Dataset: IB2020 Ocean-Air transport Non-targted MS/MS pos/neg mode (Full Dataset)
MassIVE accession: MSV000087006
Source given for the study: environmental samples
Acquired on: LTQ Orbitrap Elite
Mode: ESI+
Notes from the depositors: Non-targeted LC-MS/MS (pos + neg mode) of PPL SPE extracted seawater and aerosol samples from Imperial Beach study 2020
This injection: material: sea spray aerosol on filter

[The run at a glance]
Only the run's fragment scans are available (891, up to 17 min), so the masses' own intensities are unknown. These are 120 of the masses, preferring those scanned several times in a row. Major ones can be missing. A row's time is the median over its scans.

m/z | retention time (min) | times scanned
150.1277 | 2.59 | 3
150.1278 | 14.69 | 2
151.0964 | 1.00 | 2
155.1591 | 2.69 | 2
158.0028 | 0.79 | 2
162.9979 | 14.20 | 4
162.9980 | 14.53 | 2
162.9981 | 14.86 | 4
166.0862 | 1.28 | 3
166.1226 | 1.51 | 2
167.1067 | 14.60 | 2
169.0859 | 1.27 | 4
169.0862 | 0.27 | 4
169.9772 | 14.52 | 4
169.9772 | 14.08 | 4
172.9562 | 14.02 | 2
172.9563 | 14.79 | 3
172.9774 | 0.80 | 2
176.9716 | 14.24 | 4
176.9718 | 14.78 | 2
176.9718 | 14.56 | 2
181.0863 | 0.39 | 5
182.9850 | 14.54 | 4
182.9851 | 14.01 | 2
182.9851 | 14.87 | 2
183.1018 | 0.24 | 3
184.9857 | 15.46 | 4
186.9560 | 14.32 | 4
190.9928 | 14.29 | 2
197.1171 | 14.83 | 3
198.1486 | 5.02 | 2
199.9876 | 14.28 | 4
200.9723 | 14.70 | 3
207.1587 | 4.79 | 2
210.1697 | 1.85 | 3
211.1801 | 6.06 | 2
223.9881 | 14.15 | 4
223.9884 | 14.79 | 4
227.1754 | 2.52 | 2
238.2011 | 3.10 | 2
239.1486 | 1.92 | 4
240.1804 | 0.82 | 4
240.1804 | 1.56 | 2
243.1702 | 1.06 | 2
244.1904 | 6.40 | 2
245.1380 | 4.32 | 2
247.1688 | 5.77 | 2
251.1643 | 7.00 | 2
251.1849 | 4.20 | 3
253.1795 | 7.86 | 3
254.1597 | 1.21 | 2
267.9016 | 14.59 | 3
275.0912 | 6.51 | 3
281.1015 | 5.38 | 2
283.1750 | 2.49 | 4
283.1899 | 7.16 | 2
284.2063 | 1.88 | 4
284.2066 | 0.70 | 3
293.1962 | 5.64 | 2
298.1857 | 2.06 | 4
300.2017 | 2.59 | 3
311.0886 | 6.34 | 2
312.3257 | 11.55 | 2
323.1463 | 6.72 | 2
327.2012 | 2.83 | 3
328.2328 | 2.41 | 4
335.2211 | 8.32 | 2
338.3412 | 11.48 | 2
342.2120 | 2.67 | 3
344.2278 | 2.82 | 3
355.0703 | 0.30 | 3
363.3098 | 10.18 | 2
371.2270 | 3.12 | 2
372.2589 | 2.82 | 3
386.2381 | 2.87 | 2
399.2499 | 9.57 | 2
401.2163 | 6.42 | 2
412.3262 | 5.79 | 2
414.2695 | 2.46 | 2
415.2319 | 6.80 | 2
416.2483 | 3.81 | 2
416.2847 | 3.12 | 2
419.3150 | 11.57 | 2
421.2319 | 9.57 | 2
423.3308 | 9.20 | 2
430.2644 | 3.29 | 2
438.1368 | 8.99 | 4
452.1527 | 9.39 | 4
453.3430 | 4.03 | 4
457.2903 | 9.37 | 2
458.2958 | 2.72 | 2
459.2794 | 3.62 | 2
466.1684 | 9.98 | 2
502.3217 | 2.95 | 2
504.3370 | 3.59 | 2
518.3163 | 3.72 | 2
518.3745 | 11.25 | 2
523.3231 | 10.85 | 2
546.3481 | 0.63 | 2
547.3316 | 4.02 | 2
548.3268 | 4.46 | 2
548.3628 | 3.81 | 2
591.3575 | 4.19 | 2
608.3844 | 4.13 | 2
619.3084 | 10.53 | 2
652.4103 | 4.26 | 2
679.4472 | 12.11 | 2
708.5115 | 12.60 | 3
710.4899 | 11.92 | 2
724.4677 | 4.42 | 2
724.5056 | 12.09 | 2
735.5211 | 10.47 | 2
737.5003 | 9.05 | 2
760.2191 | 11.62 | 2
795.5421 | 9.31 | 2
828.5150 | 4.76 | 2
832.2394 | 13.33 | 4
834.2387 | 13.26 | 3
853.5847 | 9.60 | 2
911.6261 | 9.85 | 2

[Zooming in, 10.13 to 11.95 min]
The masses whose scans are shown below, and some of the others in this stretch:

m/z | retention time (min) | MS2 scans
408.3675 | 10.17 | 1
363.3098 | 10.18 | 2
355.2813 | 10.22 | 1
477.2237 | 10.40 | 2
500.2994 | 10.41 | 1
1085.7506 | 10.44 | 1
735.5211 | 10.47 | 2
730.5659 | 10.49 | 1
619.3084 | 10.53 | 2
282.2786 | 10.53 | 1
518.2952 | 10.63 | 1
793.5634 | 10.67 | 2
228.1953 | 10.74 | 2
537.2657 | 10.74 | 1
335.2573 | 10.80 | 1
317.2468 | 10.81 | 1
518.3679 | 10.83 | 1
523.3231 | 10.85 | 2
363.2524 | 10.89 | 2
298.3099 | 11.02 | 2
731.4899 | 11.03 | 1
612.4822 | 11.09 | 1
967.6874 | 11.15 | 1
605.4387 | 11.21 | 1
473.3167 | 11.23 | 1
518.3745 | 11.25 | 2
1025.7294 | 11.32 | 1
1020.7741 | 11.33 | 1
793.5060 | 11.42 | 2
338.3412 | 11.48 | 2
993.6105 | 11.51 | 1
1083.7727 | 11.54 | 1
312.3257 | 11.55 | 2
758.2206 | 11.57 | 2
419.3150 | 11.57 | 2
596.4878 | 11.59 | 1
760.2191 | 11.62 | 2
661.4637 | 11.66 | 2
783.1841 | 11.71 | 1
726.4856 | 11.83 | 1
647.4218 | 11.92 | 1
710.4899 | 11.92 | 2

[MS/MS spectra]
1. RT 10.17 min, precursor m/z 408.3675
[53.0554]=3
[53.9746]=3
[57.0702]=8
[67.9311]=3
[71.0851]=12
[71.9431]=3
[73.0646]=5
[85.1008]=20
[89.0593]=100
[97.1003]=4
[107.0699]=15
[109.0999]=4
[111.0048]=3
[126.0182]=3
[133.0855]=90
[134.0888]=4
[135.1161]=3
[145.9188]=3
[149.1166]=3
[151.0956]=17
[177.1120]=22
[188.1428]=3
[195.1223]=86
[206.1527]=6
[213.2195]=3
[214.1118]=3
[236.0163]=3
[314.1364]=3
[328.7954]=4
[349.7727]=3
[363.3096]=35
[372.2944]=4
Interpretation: [M+NH4]+ of C22H46O5; a weak lead is 2-[2-[2-(2-tetradecoxyethoxy)ethoxy]ethoxy]ethanol, CCCCCCCCCCCCCCOCCOCCOCCOCCO or something close to it.
Fragment ions:
- m/z 57.0702 C4H9+
- m/z 71.0851 C5H11+
- m/z 73.0646 C4H9O+
- m/z 85.1008 C6H13+
- m/z 107.0699 C4H11O3+
- m/z 151.0956 C6H15O4+
- m/z 195.1223 C8H19O5+
- m/z 363.3096 C20H43O5+ loss of C2H7N

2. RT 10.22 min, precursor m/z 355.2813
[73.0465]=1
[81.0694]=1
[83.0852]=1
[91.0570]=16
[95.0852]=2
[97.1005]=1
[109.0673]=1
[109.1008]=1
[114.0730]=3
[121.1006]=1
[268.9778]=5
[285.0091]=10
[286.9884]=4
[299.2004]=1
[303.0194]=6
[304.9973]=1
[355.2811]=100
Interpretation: The ion is C19H40NaO4+. Another ion of the same compound would help confirm this.

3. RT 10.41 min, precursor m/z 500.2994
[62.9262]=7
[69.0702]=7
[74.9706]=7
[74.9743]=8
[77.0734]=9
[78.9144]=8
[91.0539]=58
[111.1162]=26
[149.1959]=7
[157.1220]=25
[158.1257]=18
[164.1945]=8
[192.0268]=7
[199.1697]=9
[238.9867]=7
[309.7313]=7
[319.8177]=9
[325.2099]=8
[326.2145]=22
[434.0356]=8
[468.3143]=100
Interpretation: The ion is C29H42NO6+. This scan alone may not settle the call.

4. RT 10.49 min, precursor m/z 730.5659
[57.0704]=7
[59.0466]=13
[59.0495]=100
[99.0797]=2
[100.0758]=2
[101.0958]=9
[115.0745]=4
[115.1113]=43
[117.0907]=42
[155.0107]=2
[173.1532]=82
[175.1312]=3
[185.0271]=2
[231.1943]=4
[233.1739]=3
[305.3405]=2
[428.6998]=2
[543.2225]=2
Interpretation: [M+NH4]+ of C37H76O12; a weak lead is CCCCOCC(C)OCC(C)OCC(C)OCC(C)OCC(C)OCC(C)OCC(C)OCC(C)OCC(C)OCC(C)OCC(C)O or something close to it.
Fragment ions:
- m/z 57.0704 C4H9+
- m/z 59.0495 C3H7O+
- m/z 101.0958 C6H13O+
- m/z 115.0745 C6H11O2+
- m/z 115.1113 C7H15O+
- m/z 117.0907 C6H13O2+
- m/z 173.1532 C10H21O2+
Candidates for C37H76O12 [M+NH4]+, with the chance of each:
- CCCCOCC(C)OCC(C)OCC(C)OCC(C)OCC(C)OCC(C)OCC(C)OCC(C)OCC(C)OCC(C)OCC(C)O (0.34)
- CCCCOC(C)COC(C)COC(C)COC(C)COC(C)COC(C)COC(C)COC(C)COC(C)COC(C)COC(C)CO (0.23)
- CCCCOCCCOCCCOCCCOCCCOCCCOCCCOCCCOCCCOCCCOCCCOCCCO (0.04)
- none of these (0.39)

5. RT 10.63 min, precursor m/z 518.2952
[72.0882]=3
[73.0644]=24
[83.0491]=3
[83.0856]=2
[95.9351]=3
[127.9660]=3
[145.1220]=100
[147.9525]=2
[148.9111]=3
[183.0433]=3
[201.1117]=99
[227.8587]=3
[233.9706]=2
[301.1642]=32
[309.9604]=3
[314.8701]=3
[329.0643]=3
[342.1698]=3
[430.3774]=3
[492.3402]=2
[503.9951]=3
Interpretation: Best ion formula, uncertain: C25H44NO10+.
Fragment ions:
- m/z 73.0644 C4H9O+
- m/z 145.1220 C8H17O2+
- m/z 201.1117 C10H17O4+
- m/z 301.1642 C15H25O6+
Candidates for C25H40O10 [M+NH4]+, with the chance of each:
- CC(C)C1OC(=O)C(C(C)C)OC(=O)C(C(C)C)OC(=O)C(C(C)C)OC(=O)C(C(C)C)OC1=O (in silico) (0.16)
- none of these (0.84)

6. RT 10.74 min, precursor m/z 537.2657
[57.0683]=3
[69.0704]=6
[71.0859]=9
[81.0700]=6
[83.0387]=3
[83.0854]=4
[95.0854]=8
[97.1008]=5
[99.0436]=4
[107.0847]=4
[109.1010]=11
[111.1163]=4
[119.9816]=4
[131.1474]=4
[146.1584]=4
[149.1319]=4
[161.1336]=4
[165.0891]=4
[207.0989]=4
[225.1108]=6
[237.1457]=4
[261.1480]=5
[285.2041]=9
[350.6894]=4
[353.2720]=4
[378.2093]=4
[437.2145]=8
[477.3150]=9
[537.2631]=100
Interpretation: Best ion formula, uncertain: C26H42NaO10+.
Fragment ions:
- m/z 69.0704 C5H9+
- m/z 71.0859 C5H11+
- m/z 81.0700 C6H9+
- m/z 83.0854 C6H11+
- m/z 95.0854 C7H11+
- m/z 97.1008 C7H13+
- m/z 99.0436 C5H7O2+
- m/z 107.0847 C8H11+
- m/z 109.1010 C8H13+
- m/z 111.1163 C8H15+
- m/z 119.9816 C4HNaO3+•
- m/z 149.1319 C11H17+
- m/z 165.0891 C8H14NaO2+
- m/z 207.0989 C10H16NaO3+
- m/z 225.1108 C12H17O4+
- m/z 237.1457 C12H22NaO3+
- m/z 261.1480 C16H21O3+
- m/z 437.2145 C21H34NaO8+
- m/z 537.2631 C26H42NaO10+ (precursor)

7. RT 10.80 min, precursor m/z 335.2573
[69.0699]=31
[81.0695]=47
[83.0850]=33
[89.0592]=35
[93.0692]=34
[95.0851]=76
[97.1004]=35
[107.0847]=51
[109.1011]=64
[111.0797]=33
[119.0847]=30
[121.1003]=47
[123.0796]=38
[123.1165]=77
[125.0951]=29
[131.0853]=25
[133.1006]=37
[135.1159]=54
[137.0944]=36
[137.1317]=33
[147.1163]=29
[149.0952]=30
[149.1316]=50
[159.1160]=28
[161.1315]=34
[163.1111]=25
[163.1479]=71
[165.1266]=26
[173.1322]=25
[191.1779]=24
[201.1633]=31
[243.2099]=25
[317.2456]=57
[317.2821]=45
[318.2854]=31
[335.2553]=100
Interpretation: Likely formula C21H34O3 ([M+H]+, ion C21H35O3+).
Fragment ions:
- m/z 69.0699 C5H9+
- m/z 81.0695 C6H9+
- m/z 83.0850 C6H11+
- m/z 93.0692 C7H9+
- m/z 95.0851 C7H11+
- m/z 97.1004 C7H13+
- m/z 107.0847 C8H11+
- m/z 109.1011 C8H13+
- m/z 111.0797 C7H11O+
- m/z 119.0847 C9H11+
- m/z 121.1003 C9H13+
- m/z 123.0796 C8H11O+
- m/z 123.1165 C9H15+
- m/z 125.0951 C8H13O+
- m/z 131.0853 C10H11+
- m/z 133.1006 C10H13+
- m/z 135.1159 C10H15+
- m/z 137.1317 C10H17+
- m/z 147.1163 C11H15+
- m/z 149.0952 C10H13O+
- m/z 149.1316 C11H17+
- m/z 159.1160 C12H15+
- m/z 161.1315 C12H17+
- m/z 163.1111 C11H15O+
- m/z 163.1479 C12H19+
- m/z 165.1266 C11H17O+
- m/z 173.1322 C13H17+
- m/z 201.1633 C15H21+
- m/z 243.2099 C18H27+ loss of C3H8O3
- m/z 335.2553 C21H35O3+ (precursor)

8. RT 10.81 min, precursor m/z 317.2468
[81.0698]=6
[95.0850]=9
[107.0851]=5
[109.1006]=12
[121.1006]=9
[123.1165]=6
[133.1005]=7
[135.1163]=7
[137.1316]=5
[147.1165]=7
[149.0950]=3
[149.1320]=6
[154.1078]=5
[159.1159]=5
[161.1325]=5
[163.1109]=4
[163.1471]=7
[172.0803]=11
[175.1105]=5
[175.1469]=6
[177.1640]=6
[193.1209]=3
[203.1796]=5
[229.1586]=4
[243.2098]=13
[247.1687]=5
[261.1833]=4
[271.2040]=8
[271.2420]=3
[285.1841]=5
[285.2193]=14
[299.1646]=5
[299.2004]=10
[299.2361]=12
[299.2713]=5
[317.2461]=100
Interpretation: Elutes with scan 7, and the two masses fit one molecule, C21H34O3, as [M+H]+ there and [M+H-H2O]+ here. So this ion is probably C21H33O2+.
Fragment ions:
- m/z 81.0698 C6H9+
- m/z 95.0850 C7H11+
- m/z 107.0851 C8H11+
- m/z 109.1006 C8H13+
- m/z 121.1006 C9H13+
- m/z 123.1165 C9H15+
- m/z 133.1005 C10H13+
- m/z 135.1163 C10H15+
- m/z 137.1316 C10H17+
- m/z 147.1165 C11H15+
- m/z 149.0950 C10H13O+
- m/z 149.1320 C11H17+
- m/z 159.1159 C12H15+
- m/z 161.1325 C12H17+
- m/z 163.1109 C11H15O+
- m/z 163.1471 C12H19+
- m/z 175.1105 C12H15O+
- m/z 175.1469 C13H19+
- m/z 177.1640 C13H21+
- m/z 193.1209 C12H17O2+
- m/z 203.1796 C15H23+
- m/z 229.1586 C16H21O+ loss of C5H12O
- m/z 243.2098 C18H27+ loss of C3H6O2
- m/z 247.1687 C16H23O2+ loss of C5H10
- m/z 271.2040 C19H27O+ loss of C2H6O
- m/z 271.2420 C20H31+ loss of CH2O2
- m/z 299.2361 C21H31O+ loss of H2O
- m/z 317.2461 C21H33O2+ (precursor)

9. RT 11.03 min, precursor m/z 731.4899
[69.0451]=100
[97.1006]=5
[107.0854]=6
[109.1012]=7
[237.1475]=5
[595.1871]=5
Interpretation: By mass alone: 109.1012 C8H13+, 107.0854 C8H11+, 97.1006 C7H13+. No formula scored well. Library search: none.

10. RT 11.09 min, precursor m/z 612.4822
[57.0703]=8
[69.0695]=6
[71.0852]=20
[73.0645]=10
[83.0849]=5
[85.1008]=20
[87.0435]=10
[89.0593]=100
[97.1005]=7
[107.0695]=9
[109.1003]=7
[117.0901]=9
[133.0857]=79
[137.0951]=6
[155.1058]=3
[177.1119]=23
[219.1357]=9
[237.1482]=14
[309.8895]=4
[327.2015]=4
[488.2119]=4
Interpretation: Best ion formula, uncertain: C35H66NO7+.
Fragment ions:
- m/z 57.0703 C4H9+
- m/z 69.0695 C5H9+
- m/z 71.0852 C5H11+
- m/z 73.0645 C4H9O+
- m/z 83.0849 C6H11+
- m/z 85.1008 C6H13+
- m/z 87.0435 C4H7O2+
- m/z 97.1005 C7H13+
- m/z 107.0695 C4H11O3+
- m/z 109.1003 C8H13+
- m/z 117.0901 C6H13O2+
- m/z 137.0951 C9H13O+
- m/z 237.1482 C14H21O3+

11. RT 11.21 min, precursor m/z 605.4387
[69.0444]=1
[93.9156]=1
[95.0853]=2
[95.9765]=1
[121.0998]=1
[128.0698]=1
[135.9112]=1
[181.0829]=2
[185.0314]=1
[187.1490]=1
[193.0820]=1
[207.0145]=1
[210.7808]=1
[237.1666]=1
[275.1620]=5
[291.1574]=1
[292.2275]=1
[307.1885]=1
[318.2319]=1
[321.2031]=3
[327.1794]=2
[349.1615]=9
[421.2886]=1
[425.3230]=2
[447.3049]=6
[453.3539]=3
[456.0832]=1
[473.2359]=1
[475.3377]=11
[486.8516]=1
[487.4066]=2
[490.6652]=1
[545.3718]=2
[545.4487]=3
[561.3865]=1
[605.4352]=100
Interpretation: By mass alone: 128.0698 C6H10NO2+, 95.0853 C7H11+, 69.0444 C3H5N2+. No formula scored well. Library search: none.

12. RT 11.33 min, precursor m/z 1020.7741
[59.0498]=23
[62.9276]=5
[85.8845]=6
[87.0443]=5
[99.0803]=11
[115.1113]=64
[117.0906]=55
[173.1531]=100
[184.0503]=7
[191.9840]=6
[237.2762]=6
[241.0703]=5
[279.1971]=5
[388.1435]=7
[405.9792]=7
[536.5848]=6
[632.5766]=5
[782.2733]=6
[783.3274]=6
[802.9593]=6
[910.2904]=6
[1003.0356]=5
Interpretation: By mass alone: 173.1531 C10H21O2+, 117.0906 C6H13O2+, 115.1113 C7H15O+, 99.0803 C6H11O+, 87.0443 C4H7O2+. No formula scored well. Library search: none.

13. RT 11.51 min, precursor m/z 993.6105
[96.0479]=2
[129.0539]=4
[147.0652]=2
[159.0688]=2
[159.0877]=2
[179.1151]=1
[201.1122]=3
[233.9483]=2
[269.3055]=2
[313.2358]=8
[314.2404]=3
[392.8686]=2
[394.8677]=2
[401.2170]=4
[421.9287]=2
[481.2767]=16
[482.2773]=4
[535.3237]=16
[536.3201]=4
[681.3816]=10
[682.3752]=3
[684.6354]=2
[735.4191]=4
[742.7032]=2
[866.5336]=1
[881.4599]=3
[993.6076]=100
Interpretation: By mass alone: 147.0652 C6H11O4+, 129.0539 C6H9O3+. No formula scored well. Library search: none.

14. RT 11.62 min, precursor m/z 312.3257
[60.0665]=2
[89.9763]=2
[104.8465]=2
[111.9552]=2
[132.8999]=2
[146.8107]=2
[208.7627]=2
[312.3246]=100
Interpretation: The ion is C20H42NO+. This scan alone may not settle the call.

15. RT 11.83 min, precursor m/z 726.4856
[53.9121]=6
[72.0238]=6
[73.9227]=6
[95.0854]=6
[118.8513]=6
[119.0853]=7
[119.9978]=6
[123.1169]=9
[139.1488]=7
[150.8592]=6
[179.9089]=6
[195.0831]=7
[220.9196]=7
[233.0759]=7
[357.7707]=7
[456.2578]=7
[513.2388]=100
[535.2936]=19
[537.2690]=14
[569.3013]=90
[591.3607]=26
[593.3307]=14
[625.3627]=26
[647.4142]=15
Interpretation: By mass alone: 123.1169 C9H15+, 119.0853 C9H11+, 95.0854 C7H11+. No formula scored well. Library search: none.

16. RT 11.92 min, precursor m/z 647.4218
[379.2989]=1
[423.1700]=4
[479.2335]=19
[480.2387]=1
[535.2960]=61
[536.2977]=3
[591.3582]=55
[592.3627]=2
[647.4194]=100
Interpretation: Precursor loses C4H8 to 591.3582. Ranked ion formulas (unconfirmed): C41H60O4P+, score 0.44; C31H59N4O10+, score 0.09. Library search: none.

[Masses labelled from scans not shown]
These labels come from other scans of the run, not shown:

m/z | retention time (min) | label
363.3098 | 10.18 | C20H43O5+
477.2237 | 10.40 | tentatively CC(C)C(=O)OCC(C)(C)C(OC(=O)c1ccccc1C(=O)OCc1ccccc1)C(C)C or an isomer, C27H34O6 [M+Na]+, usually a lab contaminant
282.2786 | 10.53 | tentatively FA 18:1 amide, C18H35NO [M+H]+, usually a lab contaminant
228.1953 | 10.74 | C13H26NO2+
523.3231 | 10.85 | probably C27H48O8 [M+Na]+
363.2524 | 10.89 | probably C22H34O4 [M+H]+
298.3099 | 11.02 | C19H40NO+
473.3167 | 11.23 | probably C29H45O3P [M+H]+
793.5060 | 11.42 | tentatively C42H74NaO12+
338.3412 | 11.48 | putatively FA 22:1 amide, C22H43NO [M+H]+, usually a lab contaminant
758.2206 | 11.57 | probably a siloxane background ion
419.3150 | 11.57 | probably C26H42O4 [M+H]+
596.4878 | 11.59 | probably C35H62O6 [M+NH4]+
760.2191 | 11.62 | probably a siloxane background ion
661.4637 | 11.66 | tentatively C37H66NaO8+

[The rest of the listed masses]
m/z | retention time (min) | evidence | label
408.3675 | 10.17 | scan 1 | tentatively 2-[2-[2-(2-tetradecoxyethoxy)ethoxy]ethoxy]ethanol or an isomer, C22H46O5 [M+NH4]+, usually a lab contaminant
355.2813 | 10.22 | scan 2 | probably C19H40NaO4+
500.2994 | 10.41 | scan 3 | probably C29H42NO6+
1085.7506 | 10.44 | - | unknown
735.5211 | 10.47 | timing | probably [M+Na]+ of the molecule that gives 730.5659 (C37H76O12), usually a lab contaminant
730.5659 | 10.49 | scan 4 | tentatively CCCCOCC(C)OCC(C)OCC(C)OCC(C)OCC(C)OCC(C)OCC(C)OCC(C)OCC(C)OCC(C)OCC(C)O or an isomer, C37H76O12 [M+NH4]+, usually a lab contaminant
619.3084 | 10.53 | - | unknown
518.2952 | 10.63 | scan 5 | tentatively C25H44NO10+
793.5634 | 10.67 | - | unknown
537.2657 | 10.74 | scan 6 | tentatively C26H42NaO10+
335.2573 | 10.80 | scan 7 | probably C21H34O3 [M+H]+
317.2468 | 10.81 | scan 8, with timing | probably [M+H-H2O]+ of the molecule that gives 335.2573 (C21H34O3)
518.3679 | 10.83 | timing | probably [M+NH4]+ of the molecule that gives 523.3231 (C27H48O8)
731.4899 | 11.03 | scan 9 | unknown
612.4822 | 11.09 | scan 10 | tentatively C35H66NO7+
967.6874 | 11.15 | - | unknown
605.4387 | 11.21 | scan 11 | unknown
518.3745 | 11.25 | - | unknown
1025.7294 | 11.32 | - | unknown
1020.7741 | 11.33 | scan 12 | unknown
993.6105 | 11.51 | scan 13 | unknown
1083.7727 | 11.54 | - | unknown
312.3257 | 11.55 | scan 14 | probably C20H42NO+
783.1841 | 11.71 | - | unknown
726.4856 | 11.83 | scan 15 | unknown
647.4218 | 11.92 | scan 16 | unknown
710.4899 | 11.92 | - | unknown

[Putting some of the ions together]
- At 10.49 min, 2 masses probably come from one molecule, tentatively CCCCOCC(C)OCC(C)OCC(C)OCC(C)OCC(C)OCC(C)OCC(C)OCC(C)OCC(C)OCC(C)OCC(C)O or an isomer (C37H76O12), usually a lab contaminant: 730.5659 [M+NH4]+ and 735.5211 [M+Na]+.
- At 10.80 min, 2 masses probably come from one molecule, C21H34O3: 335.2573 [M+H]+ and 317.2468 [M+H-H2O]+.
- At 10.85 min, 2 masses probably come from one molecule, C27H48O8: 523.3231 [M+Na]+ and 518.3679 [M+NH4]+.